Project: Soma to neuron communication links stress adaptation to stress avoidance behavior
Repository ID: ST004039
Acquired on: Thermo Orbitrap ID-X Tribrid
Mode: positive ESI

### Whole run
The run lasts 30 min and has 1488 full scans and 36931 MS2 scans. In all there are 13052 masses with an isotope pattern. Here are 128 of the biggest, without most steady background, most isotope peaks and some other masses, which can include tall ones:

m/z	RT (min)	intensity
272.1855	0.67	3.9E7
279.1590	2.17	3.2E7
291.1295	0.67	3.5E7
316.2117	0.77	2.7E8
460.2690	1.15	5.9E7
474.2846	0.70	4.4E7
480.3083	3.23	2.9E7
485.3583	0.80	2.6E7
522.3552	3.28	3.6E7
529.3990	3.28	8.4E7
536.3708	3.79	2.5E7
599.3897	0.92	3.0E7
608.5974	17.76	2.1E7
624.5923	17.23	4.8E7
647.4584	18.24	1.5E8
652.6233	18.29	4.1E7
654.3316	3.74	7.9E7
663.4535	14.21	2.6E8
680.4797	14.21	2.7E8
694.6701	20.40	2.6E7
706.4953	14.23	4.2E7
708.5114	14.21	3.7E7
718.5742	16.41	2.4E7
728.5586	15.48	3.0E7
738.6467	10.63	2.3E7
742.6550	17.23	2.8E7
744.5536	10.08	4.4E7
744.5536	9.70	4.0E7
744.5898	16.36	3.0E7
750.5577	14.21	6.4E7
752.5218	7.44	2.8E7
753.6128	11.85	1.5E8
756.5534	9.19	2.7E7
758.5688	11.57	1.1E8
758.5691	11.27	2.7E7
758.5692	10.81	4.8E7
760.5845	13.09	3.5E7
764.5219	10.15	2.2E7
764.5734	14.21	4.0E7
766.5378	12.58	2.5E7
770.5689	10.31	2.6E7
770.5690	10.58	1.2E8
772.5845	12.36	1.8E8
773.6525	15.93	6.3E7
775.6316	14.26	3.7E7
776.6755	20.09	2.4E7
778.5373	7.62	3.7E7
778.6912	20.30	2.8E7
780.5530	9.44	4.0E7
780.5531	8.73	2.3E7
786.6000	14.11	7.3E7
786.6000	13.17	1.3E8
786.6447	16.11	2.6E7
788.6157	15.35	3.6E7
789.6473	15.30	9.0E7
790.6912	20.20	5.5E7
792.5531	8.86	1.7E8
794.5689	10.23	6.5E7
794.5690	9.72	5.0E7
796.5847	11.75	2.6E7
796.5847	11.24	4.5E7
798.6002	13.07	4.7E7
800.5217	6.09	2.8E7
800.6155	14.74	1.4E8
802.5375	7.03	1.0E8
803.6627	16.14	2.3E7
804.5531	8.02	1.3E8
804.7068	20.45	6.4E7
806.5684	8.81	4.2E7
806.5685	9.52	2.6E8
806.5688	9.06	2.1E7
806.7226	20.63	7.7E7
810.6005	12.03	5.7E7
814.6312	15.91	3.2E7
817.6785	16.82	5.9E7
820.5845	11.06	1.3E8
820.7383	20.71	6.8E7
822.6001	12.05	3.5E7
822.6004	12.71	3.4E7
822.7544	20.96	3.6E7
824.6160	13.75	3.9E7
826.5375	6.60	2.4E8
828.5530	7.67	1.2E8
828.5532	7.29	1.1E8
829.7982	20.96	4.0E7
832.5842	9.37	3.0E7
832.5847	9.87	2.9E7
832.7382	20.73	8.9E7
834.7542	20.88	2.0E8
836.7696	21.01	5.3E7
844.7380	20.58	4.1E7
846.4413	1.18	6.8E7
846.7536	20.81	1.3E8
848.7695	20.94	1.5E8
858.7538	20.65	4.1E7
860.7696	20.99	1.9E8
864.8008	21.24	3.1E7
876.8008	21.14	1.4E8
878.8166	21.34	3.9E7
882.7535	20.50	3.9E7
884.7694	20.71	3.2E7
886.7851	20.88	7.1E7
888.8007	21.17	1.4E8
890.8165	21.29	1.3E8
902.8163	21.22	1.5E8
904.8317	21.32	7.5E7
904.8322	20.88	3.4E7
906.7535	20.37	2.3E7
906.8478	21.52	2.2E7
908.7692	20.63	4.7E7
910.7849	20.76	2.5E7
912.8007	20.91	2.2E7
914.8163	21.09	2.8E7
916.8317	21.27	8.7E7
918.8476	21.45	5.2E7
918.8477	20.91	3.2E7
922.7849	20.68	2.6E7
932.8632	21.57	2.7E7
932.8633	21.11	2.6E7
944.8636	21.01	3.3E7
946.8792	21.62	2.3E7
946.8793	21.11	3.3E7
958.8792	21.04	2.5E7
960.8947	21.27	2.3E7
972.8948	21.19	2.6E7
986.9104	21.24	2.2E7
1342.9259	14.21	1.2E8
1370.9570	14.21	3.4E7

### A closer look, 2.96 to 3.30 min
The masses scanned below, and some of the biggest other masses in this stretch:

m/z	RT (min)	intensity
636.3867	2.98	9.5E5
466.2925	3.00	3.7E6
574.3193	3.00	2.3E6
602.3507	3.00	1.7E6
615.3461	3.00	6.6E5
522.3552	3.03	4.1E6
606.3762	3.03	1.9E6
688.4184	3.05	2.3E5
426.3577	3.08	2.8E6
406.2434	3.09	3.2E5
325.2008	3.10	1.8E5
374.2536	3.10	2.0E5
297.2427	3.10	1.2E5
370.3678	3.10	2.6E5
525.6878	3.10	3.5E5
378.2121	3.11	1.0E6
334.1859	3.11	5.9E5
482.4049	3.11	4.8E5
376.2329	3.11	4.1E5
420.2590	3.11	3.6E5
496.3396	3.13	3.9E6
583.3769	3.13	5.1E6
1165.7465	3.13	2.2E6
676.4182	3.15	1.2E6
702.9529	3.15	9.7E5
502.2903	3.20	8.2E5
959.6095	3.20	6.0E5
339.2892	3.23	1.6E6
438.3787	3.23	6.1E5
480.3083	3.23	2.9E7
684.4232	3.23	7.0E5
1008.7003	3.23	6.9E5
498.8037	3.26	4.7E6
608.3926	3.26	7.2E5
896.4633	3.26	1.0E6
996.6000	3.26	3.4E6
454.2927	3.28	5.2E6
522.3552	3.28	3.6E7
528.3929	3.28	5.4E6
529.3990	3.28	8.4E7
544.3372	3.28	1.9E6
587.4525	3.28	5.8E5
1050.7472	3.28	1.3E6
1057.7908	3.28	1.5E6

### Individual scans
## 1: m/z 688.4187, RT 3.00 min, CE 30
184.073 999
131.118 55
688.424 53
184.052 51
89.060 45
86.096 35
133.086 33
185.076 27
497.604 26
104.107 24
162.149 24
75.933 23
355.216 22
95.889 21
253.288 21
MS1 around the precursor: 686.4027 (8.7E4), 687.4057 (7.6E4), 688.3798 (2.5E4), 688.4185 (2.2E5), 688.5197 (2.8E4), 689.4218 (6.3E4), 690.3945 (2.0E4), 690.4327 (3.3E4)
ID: Likely formula C35H62NO10P ([M+H]+, ion C35H63NO10P+).
Peaks:
- 184.073 C5H15NO4P+
- 688.424 C35H63NO10P+ precursor

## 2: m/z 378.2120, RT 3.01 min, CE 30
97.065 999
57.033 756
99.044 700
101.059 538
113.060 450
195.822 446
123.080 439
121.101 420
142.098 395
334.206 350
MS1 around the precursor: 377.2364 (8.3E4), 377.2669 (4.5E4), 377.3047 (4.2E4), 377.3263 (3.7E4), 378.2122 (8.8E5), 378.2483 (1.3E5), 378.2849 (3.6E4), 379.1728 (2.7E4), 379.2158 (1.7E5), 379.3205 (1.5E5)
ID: Likely formula C17H28O8 ([M+NH4]+, ion C17H32NO8+).
Peaks:
- 57.033 C3H5O+
- 97.065 C6H9O+
- 99.044 C5H7O2+
- 101.059 C5H9O2+
- 113.060 C6H9O2+
- 121.101 C9H13+
- 123.080 C8H11O+
Candidates for C17H28O8 [M+NH4]+, with the chance of each:
- C(OCC(COCC1CO1)(COCC1CO1)COCC1CO1)C1CO1 (0.29)
- CCC(=O)OCC(COC(=O)CC)(COC(=O)CC)COC(=O)CC (0.05)
- not listed (0.66)

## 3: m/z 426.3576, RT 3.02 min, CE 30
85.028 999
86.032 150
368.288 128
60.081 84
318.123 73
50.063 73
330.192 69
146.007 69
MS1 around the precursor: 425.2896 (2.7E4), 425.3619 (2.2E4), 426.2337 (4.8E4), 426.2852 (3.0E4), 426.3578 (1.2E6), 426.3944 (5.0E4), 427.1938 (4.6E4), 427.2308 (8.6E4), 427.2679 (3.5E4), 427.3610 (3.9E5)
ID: Composition C25H48NO4+; not identified further. Likely class: Fatty Acyls. This scan alone may not settle the call.
Peaks:
- 60.081 C3H10N+
- 85.028 C4H5O2+

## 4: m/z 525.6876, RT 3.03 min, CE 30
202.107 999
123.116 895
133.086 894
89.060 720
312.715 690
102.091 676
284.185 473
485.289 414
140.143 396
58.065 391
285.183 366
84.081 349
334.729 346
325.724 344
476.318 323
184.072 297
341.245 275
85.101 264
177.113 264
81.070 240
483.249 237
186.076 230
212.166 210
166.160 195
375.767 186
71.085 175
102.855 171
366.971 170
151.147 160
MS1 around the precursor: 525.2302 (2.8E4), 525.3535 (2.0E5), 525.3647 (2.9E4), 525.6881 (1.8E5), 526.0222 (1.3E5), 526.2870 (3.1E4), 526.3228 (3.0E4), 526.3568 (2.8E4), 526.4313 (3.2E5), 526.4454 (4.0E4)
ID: By mass alone: 140.143 C9H18N+, 133.086 C6H13O3+, 123.116 C9H15+, 102.091 C5H12NO+, 89.060 C4H9O2+, 85.101 C6H13+, 84.081 C5H10N+, 81.070 C6H9+, 71.085 C5H11+, 58.065 C3H8N+. Often a marker: 133.086 (polyethylene glycol unit), 89.060 (polyethylene glycol unit), 84.081 (lysine or pipecolate immonium); isomers are possible. Formula: undetermined. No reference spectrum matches. The spectrum may be mixed.

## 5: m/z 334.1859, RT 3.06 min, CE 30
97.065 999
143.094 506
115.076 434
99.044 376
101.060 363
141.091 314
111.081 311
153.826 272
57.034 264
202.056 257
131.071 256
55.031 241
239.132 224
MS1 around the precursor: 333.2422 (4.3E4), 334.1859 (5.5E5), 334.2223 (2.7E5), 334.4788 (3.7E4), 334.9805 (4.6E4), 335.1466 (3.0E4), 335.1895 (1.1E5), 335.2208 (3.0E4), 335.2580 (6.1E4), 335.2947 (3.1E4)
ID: Composition C15H28NO7+; not identified further. This scan alone may not settle the call.
Peaks:
- 57.034 C3H5O+
- 97.065 C6H9O+
- 99.044 C5H7O2+
- 101.060 C5H9O2+
- 111.081 C7H11O+
- 115.076 C6H11O2+
- 141.091 C8H13O2+ loss of C7H15NO5

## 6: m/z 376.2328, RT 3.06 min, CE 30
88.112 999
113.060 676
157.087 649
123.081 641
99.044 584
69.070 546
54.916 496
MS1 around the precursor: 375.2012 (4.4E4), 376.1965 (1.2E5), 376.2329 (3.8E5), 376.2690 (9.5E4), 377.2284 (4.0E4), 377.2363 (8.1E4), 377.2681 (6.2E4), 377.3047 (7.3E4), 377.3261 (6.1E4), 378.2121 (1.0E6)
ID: Ion formula probably C18H34NO7+. This scan alone may not settle the call.
Peaks:
- 69.070 C5H9+
- 88.112 C5H14N+
- 99.044 C5H7O2+
- 113.060 C6H9O2+
- 123.081 C8H11O+

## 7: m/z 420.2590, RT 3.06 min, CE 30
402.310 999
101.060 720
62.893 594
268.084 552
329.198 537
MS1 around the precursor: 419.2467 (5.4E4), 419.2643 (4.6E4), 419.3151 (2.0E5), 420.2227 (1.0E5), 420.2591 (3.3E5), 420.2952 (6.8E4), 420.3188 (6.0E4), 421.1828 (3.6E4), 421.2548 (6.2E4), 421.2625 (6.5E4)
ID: Ion formula probably C20H38NO8+. This scan alone may not settle the call. Much of the strong signal is not assigned to this ion.

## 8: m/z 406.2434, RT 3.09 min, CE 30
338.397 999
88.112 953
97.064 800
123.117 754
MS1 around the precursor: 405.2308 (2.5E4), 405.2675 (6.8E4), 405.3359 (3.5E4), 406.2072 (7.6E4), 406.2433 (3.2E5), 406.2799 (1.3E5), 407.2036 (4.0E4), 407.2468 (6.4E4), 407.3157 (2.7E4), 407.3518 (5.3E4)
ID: Composition C19H36NO8+; not identified further. This scan alone may not settle the call.
Peaks:
- 88.112 C5H14N+
- 97.064 C6H9O+
- 123.117 C9H15+
Candidates for C19H35NO8 [M+H]+, with the chance of each:
- COCC1CC(O)CN1C(=O)CCCCCOC1OC(CO)C(O)C(O)C1C (0.11)
- COC1CC(CO)N(C(=O)CCCCCOC2OC(CO)C(O)C(O)C2C)C1 (0.05)
- not listed (0.84)

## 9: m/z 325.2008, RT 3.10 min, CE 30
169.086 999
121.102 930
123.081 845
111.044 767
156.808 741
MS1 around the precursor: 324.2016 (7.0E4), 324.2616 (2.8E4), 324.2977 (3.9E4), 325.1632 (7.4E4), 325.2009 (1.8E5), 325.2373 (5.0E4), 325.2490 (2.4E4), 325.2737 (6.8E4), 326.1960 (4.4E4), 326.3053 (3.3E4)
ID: Ion formula probably C18H29O5+. This scan alone may not settle the call. The spectrum may be mixed.
Peaks:
- 111.044 C6H7O2+
- 121.102 C9H13+
- 123.081 C8H11O+
- 169.086 C9H13O3+ loss of C9H16O2

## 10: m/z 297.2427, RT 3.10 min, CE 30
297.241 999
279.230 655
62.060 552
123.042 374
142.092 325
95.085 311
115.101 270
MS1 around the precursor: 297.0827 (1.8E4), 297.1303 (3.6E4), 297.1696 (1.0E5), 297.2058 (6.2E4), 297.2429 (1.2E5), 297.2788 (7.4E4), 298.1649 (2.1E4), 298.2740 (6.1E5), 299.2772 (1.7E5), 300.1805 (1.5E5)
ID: Ion formula probably C18H33O3+. The spectrum may be mixed.

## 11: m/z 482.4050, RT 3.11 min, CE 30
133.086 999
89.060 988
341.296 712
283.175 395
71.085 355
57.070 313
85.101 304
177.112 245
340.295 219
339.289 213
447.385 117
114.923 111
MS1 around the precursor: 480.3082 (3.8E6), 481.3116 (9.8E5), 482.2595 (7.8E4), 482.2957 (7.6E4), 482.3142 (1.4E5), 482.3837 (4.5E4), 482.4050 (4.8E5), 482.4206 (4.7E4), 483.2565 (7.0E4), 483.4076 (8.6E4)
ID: Tentatively CCCCCCCCCCCCCOCCOCCOCCOCCOCCOCCO or a related isomer (C25H52O7, [M+NH4]+). Likely class: Organooxygen compounds.
Peaks:
- 57.070 C4H9+
- 71.085 C5H11+
- 85.101 C6H13+
- 283.175 C12H27O7+ loss of C13H29N
Candidates for C25H52O7 [M+NH4]+, with the chance of each:
- CCCCCCCCCCCCCOCCOCCOCCOCCOCCOCCO (0.30)
- CCCCCCCCCCCC(C)OCCOCCOCCOCCOCCOCCO (in silico) (0.07)
- not listed (0.63)

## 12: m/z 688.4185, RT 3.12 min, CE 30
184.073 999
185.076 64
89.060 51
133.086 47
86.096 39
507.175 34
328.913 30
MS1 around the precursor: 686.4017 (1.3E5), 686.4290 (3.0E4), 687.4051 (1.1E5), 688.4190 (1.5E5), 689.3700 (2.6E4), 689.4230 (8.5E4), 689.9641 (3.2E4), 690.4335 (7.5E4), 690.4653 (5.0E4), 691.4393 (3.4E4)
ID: Likely formula C35H62NO10P ([M+H]+, ion C35H63NO10P+).
Peaks:
- 184.073 C5H15NO4P+

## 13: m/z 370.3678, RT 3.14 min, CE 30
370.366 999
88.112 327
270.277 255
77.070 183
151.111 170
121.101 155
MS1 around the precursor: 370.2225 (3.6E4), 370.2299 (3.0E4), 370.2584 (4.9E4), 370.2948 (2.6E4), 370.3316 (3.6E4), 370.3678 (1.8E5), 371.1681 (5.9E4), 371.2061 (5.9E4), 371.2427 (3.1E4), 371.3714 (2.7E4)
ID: Composition C23H48NO2+; not identified further.
Peaks:
- 88.112 C5H14N+
- 121.101 C9H13+
- 151.111 C10H15O+
- 370.366 C23H48NO2+ precursor

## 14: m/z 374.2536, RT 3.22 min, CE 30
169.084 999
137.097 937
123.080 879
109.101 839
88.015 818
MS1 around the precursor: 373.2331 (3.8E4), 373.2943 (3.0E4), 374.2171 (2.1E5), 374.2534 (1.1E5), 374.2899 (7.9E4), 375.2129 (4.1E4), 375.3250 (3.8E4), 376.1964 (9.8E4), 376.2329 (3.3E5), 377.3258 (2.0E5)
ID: Ion formula probably C19H36NO6+. This scan alone may not settle the call. The spectrum may be mixed.
Peaks:
- 109.101 C8H13+
- 123.080 C8H11O+
- 137.097 C9H13O+

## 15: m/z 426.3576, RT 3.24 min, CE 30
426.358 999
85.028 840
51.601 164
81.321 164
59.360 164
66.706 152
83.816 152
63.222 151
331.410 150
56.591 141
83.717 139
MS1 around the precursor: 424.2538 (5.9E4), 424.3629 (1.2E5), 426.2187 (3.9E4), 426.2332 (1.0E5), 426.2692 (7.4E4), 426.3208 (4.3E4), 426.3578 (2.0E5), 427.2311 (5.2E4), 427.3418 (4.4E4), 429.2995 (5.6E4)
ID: Composition C25H48NO4+; not identified further. This scan alone may not settle the call. The spectrum may be mixed.

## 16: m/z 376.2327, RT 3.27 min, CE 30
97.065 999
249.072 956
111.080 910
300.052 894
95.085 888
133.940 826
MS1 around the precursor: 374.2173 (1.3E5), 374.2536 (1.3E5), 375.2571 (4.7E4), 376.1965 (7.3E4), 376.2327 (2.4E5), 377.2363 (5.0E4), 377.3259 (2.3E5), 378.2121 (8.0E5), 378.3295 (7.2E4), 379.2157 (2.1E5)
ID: Ion formula probably C18H34NO7+. This scan alone may not settle the call.
Peaks:
- 95.085 C7H11+
- 97.065 C6H9O+
- 111.080 C7H11O+

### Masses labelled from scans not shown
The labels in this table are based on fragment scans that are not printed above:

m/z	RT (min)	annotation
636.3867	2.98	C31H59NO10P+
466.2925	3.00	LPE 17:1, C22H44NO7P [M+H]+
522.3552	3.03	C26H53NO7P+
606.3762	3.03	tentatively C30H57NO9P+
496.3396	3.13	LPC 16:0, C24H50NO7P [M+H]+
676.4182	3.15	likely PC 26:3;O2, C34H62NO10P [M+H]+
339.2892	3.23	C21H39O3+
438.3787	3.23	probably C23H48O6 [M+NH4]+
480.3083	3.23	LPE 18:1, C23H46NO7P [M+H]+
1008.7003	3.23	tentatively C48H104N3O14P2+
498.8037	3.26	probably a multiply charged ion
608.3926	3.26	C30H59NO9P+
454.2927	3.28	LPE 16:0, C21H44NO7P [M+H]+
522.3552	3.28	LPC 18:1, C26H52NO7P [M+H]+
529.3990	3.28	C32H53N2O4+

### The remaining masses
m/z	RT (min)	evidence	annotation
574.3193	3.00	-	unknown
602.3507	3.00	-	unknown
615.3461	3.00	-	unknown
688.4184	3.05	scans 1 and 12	probably C35H62NO10P [M+H]+
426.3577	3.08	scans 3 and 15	probably C25H48NO4+
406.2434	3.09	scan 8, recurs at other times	probably C19H36NO8+ (perhaps background, or a peak's tail)
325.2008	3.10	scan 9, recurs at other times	tentatively C18H29O5+ (the spectrum may be mixed) (perhaps background, or a peak's tail)
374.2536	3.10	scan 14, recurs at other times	tentatively C19H36NO6+ (the spectrum may be mixed) (perhaps background, or a peak's tail)
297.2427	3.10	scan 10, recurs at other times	tentatively C18H33O3+ (the spectrum may be mixed) (perhaps background, or a peak's tail)
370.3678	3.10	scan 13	C23H48NO2+
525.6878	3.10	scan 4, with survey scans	probably an isotope peak of 525.3533
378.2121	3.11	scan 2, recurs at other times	probably C17H28O8 [M+NH4]+ (perhaps background, or a peak's tail)
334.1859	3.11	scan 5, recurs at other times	probably C15H28NO7+ (perhaps background, or a peak's tail)
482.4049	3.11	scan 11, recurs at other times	tentatively CCCCCCCCCCCCCOCCOCCOCCOCCOCCOCCO or an isomer, C25H52O7 [M+NH4]+, usually a lab contaminant (perhaps background, or a peak's tail)
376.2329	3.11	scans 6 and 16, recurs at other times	tentatively C18H34NO7+ (perhaps background, or a peak's tail)
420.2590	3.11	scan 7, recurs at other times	tentatively C20H38NO8+ (the spectrum may be mixed) (perhaps background, or a peak's tail)
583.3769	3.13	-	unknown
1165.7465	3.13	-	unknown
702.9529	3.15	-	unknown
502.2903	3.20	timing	probably [M+Na]+ of the molecule that gives 480.3083 (LPE 18:1)
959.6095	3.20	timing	probably [2M+H]+ of the molecule that gives 480.3083 (LPE 18:1)
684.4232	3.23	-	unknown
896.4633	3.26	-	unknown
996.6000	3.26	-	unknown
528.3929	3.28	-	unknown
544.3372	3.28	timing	probably [M+Na]+ of the molecule that gives 522.3552 (LPC 18:1)
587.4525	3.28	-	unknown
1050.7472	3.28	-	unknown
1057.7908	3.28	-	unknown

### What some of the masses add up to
- At 3.23 min, 3 masses probably come from one molecule, LPE 18:1 (C23H46NO7P): 480.3083 [M+H]+, 502.2903 [M+Na]+ and 959.6095 [2M+H]+.
- At 3.28 min, 2 masses probably come from one molecule, LPC 18:1 (C26H52NO7P): 522.3552 [M+H]+ and 544.3372 [M+Na]+.